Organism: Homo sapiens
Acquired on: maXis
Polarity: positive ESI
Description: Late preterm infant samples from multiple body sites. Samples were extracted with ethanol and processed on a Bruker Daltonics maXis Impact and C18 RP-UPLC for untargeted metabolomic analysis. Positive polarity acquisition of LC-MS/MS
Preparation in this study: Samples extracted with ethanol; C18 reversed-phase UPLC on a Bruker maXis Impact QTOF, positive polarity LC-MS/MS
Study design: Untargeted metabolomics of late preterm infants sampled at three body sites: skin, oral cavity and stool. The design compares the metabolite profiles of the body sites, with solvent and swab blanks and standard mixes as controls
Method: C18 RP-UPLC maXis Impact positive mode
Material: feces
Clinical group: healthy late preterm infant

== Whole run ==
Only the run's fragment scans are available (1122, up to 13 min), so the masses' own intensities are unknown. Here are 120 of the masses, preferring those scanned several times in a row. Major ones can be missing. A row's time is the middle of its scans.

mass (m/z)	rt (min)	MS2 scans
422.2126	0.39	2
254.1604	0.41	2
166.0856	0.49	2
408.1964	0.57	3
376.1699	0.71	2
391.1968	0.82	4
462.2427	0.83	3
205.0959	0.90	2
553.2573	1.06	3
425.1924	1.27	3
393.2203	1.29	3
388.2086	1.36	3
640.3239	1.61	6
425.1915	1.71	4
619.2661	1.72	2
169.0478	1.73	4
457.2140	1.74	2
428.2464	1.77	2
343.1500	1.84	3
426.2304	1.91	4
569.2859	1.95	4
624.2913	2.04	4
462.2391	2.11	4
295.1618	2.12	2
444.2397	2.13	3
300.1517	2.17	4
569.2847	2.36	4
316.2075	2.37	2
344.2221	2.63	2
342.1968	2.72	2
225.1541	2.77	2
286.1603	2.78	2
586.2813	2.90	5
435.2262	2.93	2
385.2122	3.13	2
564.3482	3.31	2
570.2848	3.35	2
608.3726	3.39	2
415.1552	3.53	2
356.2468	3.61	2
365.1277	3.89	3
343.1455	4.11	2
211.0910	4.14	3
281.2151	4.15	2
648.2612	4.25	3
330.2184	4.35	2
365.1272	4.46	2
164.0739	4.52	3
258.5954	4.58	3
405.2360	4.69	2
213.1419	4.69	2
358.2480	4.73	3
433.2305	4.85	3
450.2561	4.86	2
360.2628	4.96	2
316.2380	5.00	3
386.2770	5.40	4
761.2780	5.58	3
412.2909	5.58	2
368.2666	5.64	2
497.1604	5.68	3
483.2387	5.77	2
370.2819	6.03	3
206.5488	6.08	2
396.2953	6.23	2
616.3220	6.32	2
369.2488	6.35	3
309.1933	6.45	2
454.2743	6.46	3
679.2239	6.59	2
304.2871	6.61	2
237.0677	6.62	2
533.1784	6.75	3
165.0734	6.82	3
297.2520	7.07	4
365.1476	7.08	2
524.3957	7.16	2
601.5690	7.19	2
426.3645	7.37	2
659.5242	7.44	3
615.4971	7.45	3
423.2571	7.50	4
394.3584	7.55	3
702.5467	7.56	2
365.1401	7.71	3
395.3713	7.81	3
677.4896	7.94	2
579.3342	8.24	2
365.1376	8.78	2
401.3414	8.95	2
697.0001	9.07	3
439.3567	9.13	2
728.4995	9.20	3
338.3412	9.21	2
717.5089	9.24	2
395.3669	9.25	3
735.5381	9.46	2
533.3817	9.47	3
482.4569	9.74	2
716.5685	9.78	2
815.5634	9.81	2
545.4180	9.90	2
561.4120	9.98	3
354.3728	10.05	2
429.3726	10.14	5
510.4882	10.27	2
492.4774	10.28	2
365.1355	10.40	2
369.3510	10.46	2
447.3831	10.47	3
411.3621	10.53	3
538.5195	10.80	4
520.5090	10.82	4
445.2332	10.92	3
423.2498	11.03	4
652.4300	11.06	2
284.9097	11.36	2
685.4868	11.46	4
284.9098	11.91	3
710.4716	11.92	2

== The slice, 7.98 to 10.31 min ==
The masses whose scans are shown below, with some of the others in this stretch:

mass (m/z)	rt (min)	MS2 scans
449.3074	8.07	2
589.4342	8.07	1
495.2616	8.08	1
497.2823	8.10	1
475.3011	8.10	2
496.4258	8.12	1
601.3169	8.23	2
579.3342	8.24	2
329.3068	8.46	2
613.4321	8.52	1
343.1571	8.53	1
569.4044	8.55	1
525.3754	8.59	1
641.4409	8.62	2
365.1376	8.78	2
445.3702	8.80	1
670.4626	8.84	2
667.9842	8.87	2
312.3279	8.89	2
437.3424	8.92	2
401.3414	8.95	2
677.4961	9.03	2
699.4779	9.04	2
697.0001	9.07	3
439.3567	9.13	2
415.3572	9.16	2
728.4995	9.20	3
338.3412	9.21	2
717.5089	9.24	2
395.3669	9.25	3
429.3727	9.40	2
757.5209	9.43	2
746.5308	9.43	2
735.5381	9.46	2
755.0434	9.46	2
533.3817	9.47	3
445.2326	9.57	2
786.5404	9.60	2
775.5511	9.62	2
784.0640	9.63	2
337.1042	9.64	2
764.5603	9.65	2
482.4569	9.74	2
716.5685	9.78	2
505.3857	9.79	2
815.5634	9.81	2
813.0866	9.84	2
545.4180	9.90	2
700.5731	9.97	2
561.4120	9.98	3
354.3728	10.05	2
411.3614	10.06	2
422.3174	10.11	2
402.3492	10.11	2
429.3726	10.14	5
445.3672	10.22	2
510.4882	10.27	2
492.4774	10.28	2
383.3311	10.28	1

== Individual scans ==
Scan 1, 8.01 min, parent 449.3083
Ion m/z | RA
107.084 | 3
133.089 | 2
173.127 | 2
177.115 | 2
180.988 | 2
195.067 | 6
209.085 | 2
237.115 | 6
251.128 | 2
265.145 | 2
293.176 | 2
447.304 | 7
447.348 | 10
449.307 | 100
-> Best ion formula, uncertain: C28H42NaO3+. Another ion of the same compound would help confirm this.

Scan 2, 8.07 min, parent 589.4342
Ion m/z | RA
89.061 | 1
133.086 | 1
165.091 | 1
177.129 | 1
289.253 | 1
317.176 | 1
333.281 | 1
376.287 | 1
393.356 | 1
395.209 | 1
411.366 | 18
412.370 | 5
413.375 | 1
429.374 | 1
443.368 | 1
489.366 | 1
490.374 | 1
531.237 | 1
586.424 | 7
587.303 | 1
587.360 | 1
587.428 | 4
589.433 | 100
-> Best ion formula, uncertain: C30H62NaO9+. Another ion of the same compound would help confirm this.

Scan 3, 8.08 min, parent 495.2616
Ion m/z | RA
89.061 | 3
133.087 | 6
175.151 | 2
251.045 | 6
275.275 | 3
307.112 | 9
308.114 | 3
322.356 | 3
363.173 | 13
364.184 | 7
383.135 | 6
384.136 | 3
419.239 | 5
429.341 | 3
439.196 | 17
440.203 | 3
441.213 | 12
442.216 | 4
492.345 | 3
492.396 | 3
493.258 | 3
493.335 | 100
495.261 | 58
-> Best ion formula, uncertain: C30H40O4P+. This scan alone may not settle the call.

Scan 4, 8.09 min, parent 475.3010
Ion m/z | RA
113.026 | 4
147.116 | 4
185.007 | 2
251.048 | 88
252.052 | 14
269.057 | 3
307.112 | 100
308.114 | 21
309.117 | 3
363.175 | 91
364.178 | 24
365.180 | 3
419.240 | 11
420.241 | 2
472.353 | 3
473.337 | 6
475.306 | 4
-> C28H44O4P+; most likely C28H43O4P as [M+H]+. No structure assigned.
Peaks:
147.116 C11H15+
307.112 C16H20O4P+
363.175 C20H28O4P+

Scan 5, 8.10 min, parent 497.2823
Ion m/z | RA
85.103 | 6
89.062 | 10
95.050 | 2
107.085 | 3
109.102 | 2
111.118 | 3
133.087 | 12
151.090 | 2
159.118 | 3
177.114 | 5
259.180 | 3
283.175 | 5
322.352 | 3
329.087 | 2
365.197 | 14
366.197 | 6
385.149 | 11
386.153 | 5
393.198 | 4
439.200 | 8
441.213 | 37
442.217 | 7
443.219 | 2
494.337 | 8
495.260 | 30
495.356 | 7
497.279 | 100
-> Comes out with scan 4, and together they fit one molecule, C28H43O4P, as [M+H]+ there and [M+Na]+ here. Going by this scan only: C24H41N4O5S+; most likely C24H40N4O5S as [M+H]+. No structure assigned. This scan alone may not settle the call.
Peaks:
85.103 C6H13+
95.050 C6H7O+
107.085 C8H11+
109.102 C8H13+
111.118 C8H15+
151.090 C5H15N2OS+
159.118 C12H15+
259.180 C16H23N2O+
329.087 C12H17N4O5S+
385.149 C16H25N4O5S+
393.198 C19H29N4O3S+
439.200 C20H31N4O5S+ (loss of C4H10)
441.213 C20H33N4O5S+ (loss of C4H8)
497.279 C24H41N4O5S+ precursor
Candidates for C24H40N4O5S [M+H]+, with the chance of each:
0.35 Cc1c(C)c(S(=O)(=O)NC(N)=NCCCC(N)C(=O)OC(C)(C)C)c(C)c2c1OC(C)(C)CC2
0.04 Cc1c(C)c(S(=O)(=O)NC(N)=NCCCCNC(=O)OC(C)(C)C)c(C)c2c1OC(C)(C)CC2
0.61 none of these

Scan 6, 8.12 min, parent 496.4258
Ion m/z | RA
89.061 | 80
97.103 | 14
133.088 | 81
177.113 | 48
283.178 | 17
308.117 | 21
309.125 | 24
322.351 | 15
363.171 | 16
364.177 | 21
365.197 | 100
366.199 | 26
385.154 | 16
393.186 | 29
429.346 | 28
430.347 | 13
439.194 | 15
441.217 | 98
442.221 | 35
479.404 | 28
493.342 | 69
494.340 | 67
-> Best ion formula, uncertain: C26H58NO7+. This scan alone may not settle the call. Much of the strong signal is not assigned to this ion.

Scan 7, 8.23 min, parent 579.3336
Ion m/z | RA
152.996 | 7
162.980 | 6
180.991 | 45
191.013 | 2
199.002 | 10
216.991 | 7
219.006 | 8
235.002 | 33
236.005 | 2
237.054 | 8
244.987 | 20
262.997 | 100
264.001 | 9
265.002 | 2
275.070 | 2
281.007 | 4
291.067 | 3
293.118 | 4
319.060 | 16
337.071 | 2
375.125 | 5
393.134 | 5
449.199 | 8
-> Best ion formula, uncertain: C28H52O10P+. This scan alone may not settle the call.

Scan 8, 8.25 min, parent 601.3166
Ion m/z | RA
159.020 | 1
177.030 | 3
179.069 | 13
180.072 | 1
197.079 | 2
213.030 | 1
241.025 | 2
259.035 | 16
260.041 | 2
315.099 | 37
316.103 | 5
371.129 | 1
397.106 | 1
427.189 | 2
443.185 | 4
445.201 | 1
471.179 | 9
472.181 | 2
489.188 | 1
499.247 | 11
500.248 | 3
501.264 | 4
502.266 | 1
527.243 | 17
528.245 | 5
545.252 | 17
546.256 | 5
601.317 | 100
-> C28H51NaO10P+; most likely C28H51O10P as [M+Na]+. No structure assigned. This scan alone may not settle the call.
Peaks:
471.179 C20H33NaO9P+
527.243 C24H41NaO9P+ (loss of C4H10O)
545.252 C24H43NaO10P+ (loss of C4H8)
601.317 C28H51NaO10P+ precursor

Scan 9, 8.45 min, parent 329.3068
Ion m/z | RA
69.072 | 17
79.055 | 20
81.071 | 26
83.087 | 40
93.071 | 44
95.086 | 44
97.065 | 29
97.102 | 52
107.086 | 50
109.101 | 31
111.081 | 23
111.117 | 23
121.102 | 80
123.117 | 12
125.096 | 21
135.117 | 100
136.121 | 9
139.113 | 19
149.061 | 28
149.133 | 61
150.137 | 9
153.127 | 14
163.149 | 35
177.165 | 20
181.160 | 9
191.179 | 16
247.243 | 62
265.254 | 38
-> C20H41O3+; most likely C20H40O3 as [M+H]+. No structure assigned.
Peaks:
69.072 C5H9+
79.055 C6H7+
81.071 C6H9+
83.087 C6H11+
93.071 C7H9+
95.086 C7H11+
97.065 C6H9O+
97.102 C7H13+
107.086 C8H11+
109.101 C8H13+
111.081 C7H11O+
111.117 C8H15+
121.102 C9H13+
123.117 C9H15+
125.096 C8H13O+
135.117 C10H15+
139.113 C9H15O+
149.133 C11H17+
153.127 C10H17O+
163.149 C12H19+
177.165 C13H21+
247.243 C18H31+
265.254 C18H33O+
Candidates for C20H40O3 [M+H]+, with the chance of each:
0.07 ethyl 18-hydroxyoctadecanoate, CCOC(=O)CCCCCCCCCCCCCCCCCO
0.05 ethyl 12-hydroxyoctadecanoate, CCCCCCC(O)CCCCCCCCCCC(=O)OCC
0.03 ethyl 10-hydroxyoctadecanoate, CCCCCCCCC(O)CCCCCCCCC(=O)OCC
0.03 ethyl 9-hydroxyoctadecanoate, CCCCCCCCCC(O)CCCCCCCC(=O)OCC
0.82 none of these

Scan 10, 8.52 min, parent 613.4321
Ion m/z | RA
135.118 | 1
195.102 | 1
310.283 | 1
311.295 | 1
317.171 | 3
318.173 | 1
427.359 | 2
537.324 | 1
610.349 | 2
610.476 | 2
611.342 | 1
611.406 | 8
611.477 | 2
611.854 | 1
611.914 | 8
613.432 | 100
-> Composition C32H62NaO9+; not identified further. Another ion of the same compound would help confirm this.

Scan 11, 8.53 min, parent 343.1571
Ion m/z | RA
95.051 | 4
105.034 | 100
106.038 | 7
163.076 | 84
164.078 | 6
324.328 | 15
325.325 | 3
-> Tentatively Di(propylene glycol) dibenzoate, CC(COCC(C)OC(=O)c1ccccc1)OC(=O)c1ccccc1 (C20H22O5, [M+H]+).
Peaks:
105.034 C7H5O+
163.076 C10H11O2+
Candidates for C20H22O5 [M+H]+, with the chance of each:
0.60 Di(propylene glycol) dibenzoate, CC(COCC(C)OC(=O)c1ccccc1)OC(=O)c1ccccc1
0.11 2-(2-benzoyloxypropoxy)propyl benzoate, CC(COC(=O)c1ccccc1)OCC(C)OC(=O)c1ccccc1
0.10 3-(3-benzoyloxypropoxy)propyl benzoate, O=C(OCCCOCCCOC(=O)c1ccccc1)c1ccccc1
0.09 2-(1-benzoyloxypropan-2-yloxy)propyl benzoate, CC(COC(=O)c1ccccc1)OC(C)COC(=O)c1ccccc1
0.10 none of these

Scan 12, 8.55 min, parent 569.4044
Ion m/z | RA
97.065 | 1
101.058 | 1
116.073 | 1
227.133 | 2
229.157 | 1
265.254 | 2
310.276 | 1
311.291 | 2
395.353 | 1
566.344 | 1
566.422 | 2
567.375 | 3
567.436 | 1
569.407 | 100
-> Composition C30H58NaO8+; not identified further. Another ion of the same compound would help confirm this.

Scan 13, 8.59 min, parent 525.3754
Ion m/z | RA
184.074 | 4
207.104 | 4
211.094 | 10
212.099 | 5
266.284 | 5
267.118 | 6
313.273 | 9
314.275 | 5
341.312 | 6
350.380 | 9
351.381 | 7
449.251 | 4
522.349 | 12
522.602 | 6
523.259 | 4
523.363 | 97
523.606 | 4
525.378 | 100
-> C28H54NaO7+; most likely C28H54O7 as [M+Na]+. No structure assigned.

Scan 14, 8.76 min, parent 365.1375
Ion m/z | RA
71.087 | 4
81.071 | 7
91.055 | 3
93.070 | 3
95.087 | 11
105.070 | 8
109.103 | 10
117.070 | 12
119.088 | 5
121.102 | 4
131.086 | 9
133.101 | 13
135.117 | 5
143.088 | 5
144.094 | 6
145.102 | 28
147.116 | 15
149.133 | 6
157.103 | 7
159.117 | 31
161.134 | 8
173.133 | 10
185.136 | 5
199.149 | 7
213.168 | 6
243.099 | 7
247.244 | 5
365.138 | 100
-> Best ion formula, uncertain: C22H21O5+.
Peaks:
71.087 C5H11+
81.071 C6H9+
91.055 C7H7+
93.070 C7H9+
95.087 C7H11+
105.070 C8H9+
109.103 C8H13+
117.070 C9H9+
121.102 C9H13+
131.086 C10H11+
133.101 C10H13+
135.117 C10H15+
145.102 C11H13+
147.116 C11H15+
157.103 C12H13+
159.117 C12H15+
243.099 C15H15O3+
365.138 C22H21O5+ precursor

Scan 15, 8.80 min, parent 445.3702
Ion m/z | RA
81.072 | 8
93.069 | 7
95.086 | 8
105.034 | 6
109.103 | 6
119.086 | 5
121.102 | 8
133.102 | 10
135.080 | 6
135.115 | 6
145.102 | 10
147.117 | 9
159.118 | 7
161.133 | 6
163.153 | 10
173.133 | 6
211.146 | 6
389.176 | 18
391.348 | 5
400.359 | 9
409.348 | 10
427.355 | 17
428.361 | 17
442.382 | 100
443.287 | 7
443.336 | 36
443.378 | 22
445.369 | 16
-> Best ion formula, uncertain: C29H49O3+. This scan alone may not settle the call. Much of the strong signal is not assigned to this ion.

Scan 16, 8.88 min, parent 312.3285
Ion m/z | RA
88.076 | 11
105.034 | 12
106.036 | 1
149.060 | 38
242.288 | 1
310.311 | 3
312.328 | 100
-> Composition C20H42NO+; not identified further. This scan alone may not settle the call.

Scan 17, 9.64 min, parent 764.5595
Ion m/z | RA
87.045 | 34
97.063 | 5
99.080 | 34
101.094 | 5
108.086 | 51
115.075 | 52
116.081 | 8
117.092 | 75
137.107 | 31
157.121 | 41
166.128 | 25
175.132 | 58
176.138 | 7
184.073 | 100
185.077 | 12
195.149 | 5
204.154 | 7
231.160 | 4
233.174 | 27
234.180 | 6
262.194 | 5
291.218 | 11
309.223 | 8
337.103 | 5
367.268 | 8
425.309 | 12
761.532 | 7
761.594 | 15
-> Level 3: PC O-36:6 | C44H78NO7P | [M+H]+. Only the total of carbons and double bonds is known.
Peaks:
87.045 C4H7O2+
97.063 C6H9O+
99.080 C6H11O+
115.075 C6H11O2+
117.092 C6H13O2+
157.121 C9H17O2+
175.132 C9H19O3+
184.073 C5H15NO4P+
233.174 C12H25O4+
309.223 C22H29O+

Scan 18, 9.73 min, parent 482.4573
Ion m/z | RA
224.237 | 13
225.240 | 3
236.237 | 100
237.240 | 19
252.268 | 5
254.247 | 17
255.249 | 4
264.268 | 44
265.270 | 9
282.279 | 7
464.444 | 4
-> Lipid: Cer 30:1;O2 (C30H59NO3, [M+H]+). Sum composition; the individual chains are not resolved.
Peaks:
224.237 C15H30N+
236.237 C16H30N+
252.268 C17H34N+
254.247 C16H32NO+
264.268 C18H34N+
282.279 C18H36NO+

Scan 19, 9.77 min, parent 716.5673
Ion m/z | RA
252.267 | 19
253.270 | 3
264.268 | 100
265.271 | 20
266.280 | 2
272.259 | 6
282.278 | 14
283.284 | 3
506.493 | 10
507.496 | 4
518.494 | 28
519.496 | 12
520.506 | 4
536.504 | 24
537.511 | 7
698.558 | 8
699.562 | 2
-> C40H78NO9+; most likely C40H77NO9 as [M+H]+. No structure assigned.
Peaks:
252.267 C17H34N+
264.268 C18H34N+
272.259 C16H34NO2+
282.278 C18H36NO+
506.493 C33H64NO2+
518.494 C34H64NO2+
520.506 C34H66NO2+
536.504 C34H66NO3+
698.558 C40H76NO8+ (loss of H2O)

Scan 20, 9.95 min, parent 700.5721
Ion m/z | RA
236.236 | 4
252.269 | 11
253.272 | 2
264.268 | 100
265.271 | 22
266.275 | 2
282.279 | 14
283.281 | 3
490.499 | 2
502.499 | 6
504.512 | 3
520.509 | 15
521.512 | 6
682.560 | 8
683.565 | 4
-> Lipid: HexCer 18:1;O2/16:0 (C40H77NO8, [M+H]+). Double-bond positions are not determined.
Peaks:
236.236 C16H30N+
252.269 C17H34N+
264.268 C18H34N+
282.279 C18H36NO+
502.499 C34H64NO+
520.509 C34H66NO2+
682.560 C40H76NO7+ (loss of H2O)

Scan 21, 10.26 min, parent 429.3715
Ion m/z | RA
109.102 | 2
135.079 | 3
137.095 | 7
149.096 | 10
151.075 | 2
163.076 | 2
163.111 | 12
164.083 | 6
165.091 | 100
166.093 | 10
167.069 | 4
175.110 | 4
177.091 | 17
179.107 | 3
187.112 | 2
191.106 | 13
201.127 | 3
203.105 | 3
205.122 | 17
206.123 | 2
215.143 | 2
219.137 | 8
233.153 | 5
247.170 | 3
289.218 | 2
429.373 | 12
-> Composition C29H49O2+; not identified further.
Peaks:
137.095 C9H13O+
149.096 C10H13O+
163.111 C11H15O+
165.091 C10H13O2+
175.110 C12H15O+
177.091 C11H13O2+
191.106 C12H15O2+
205.122 C13H17O2+
219.137 C14H19O2+
233.153 C15H21O2+
429.373 C29H49O2+ precursor
Candidates, with the chance of each:
0.12 Cc1c(C)c2c(c(C)c1O)C=CC(C)(CCCC(C)CCCC(C)CCCC(C)C)O2 as [M+H]+
0.09 Tocopherylquinone, CC1=C(C)C(=O)C(CCC(C)(O)CCCC(C)CCCC(C)CCCC(C)C)=C(C)C1=O as [M+H-H2O]+
0.04 Cc1c(C)c2c(c(C)c1O)CCC(C)(CCCC(C)CCCC(C)CCCC(C)(C)O)O2 as [M+H-H2O]+
0.03 13-hydroxy-alpha-tocopherol, Cc1c(C)c2c(c(C)c1O)CCC(C)(CCCC(C)CCCC(C)CCCC(C)CO)O2 as [M+H-H2O]+
0.72 none of these

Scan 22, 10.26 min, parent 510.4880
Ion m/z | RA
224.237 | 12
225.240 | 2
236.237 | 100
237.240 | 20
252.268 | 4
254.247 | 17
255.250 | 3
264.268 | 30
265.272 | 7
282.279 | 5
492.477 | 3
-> [M+H]+ of Cer 32:1;O2, C32H63NO3 (rule-based lipid annotation). Only the total of carbons and double bonds is known.
Peaks:
224.237 C15H30N+
236.237 C16H30N+
254.247 C16H32NO+
264.268 C18H34N+
282.279 C18H36NO+

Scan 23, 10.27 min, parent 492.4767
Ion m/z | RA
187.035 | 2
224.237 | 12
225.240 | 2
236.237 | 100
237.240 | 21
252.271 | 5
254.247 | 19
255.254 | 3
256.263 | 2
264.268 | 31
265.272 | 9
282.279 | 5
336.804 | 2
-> Comes out with scan 22, and the two masses fit one molecule, C32H63NO3, as [M+H]+ there and [M+H-H2O]+ here. Fragments are those of a ceramide. Mass fits Cer 32:1;O2, C32H63NO3, as [M+H-H2O]+.
Peaks:
224.237 C15H30N+
236.237 C16H30N+
252.271 C17H34N+
254.247 C16H32NO+
264.268 C18H34N+
282.279 C18H36NO+

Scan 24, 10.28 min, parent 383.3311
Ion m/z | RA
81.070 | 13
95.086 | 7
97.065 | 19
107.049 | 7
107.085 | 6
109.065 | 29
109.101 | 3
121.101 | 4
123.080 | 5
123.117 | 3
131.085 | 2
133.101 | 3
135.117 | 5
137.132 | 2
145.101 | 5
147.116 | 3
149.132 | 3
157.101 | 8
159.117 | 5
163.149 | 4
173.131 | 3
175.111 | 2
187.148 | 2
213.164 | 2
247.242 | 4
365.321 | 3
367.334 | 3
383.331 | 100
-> Composition C27H43O+; not identified further. Likely class: Steroids and steroid derivatives.
Peaks:
81.070 C6H9+
95.086 C7H11+
97.065 C6H9O+
107.049 C7H7O+
107.085 C8H11+
109.065 C7H9O+
109.101 C8H13+
121.101 C9H13+
123.080 C8H11O+
123.117 C9H15+
131.085 C10H11+
133.101 C10H13+
135.117 C10H15+
137.132 C10H17+
145.101 C11H13+
147.116 C11H15+
149.132 C11H17+
157.101 C12H13+
159.117 C12H15+
163.149 C12H19+
173.131 C13H17+
175.111 C12H15O+
187.148 C14H19+
213.164 C16H21+
247.242 C18H31+
365.321 C27H41+ (loss of H2O)
383.331 C27H43O+ precursor

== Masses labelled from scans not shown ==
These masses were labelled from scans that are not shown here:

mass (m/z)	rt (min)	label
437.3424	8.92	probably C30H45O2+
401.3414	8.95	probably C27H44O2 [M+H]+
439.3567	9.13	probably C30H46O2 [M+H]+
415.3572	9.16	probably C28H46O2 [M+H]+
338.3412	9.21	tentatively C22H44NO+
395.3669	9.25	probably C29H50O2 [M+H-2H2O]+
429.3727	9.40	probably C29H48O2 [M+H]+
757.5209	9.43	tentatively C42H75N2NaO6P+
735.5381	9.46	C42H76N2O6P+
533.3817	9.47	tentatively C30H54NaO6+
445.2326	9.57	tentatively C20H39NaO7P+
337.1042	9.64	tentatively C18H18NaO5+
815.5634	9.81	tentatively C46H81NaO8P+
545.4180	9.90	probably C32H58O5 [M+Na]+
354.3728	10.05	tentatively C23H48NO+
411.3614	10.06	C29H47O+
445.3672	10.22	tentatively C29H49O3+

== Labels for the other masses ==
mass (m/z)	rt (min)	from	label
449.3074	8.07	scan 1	tentatively C28H42NaO3+
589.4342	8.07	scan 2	tentatively C30H62NaO9+, in a PEG-type series, so probably a contaminant
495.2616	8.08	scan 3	tentatively C30H40O4P+
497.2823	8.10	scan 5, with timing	probably C24H40N4O5S [M+H]+, though it may just be [M+Na]+ of the molecule that gives 475.3011 (C28H43O4P)
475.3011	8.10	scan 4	probably C28H43O4P [M+H]+
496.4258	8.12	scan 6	tentatively C26H58NO7+ (the spectrum may be mixed)
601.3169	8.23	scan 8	probably C28H51O10P [M+Na]+
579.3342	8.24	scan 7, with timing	probably [M+H]+ of the molecule that gives 601.3169 (C28H51O10P)
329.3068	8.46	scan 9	probably C20H40O3 [M+H]+
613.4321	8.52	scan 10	probably C32H62NaO9+
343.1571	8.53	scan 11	tentatively Di(propylene glycol) dibenzoate, C20H22O5 [M+H]+, usually a lab contaminant
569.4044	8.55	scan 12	probably C30H58NaO8+
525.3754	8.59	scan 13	probably C28H54O7 [M+Na]+
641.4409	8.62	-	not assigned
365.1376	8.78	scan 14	tentatively C22H21O5+
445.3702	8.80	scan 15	tentatively C29H49O3+ (the spectrum may be mixed)
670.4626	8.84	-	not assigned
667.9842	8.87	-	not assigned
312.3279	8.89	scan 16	probably C20H42NO+
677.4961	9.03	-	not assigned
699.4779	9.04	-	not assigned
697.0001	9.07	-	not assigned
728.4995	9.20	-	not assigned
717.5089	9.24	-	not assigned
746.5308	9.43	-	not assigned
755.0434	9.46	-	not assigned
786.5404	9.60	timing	probably [M+Na]+ of the molecule that gives 764.5603 (PC O-36:6)
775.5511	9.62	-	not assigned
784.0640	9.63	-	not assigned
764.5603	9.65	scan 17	PC O-36:6, C44H78NO7P [M+H]+
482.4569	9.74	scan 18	Cer 30:1;O2, C30H59NO3 [M+H]+
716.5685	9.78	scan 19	probably C40H77NO9 [M+H]+
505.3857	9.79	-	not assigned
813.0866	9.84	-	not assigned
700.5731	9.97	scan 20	HexCer 18:1;O2/16:0, C40H77NO8 [M+H]+
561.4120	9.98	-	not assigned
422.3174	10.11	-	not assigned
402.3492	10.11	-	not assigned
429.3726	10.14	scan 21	C29H49O2+
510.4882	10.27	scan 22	Cer 32:1;O2, C32H63NO3 [M+H]+
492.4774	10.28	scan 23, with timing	probably [M+H-H2O]+ of the molecule that gives 510.4882 (Cer 32:1;O2)
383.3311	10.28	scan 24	C27H43O+

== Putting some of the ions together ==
- At 8.23 min, 2 masses probably come from one molecule, C28H51O10P: 601.3169 [M+Na]+ and 579.3342 [M+H]+.
- At 9.65 min, 2 masses probably come from one molecule, PC O-36:6 (C44H78NO7P): 764.5603 [M+H]+ and 786.5404 [M+Na]+.
- At 10.27 min, 2 masses probably come from one molecule, Cer 32:1;O2 (C32H63NO3): 510.4882 [M+H]+ and 492.4774 [M+H-H2O]+.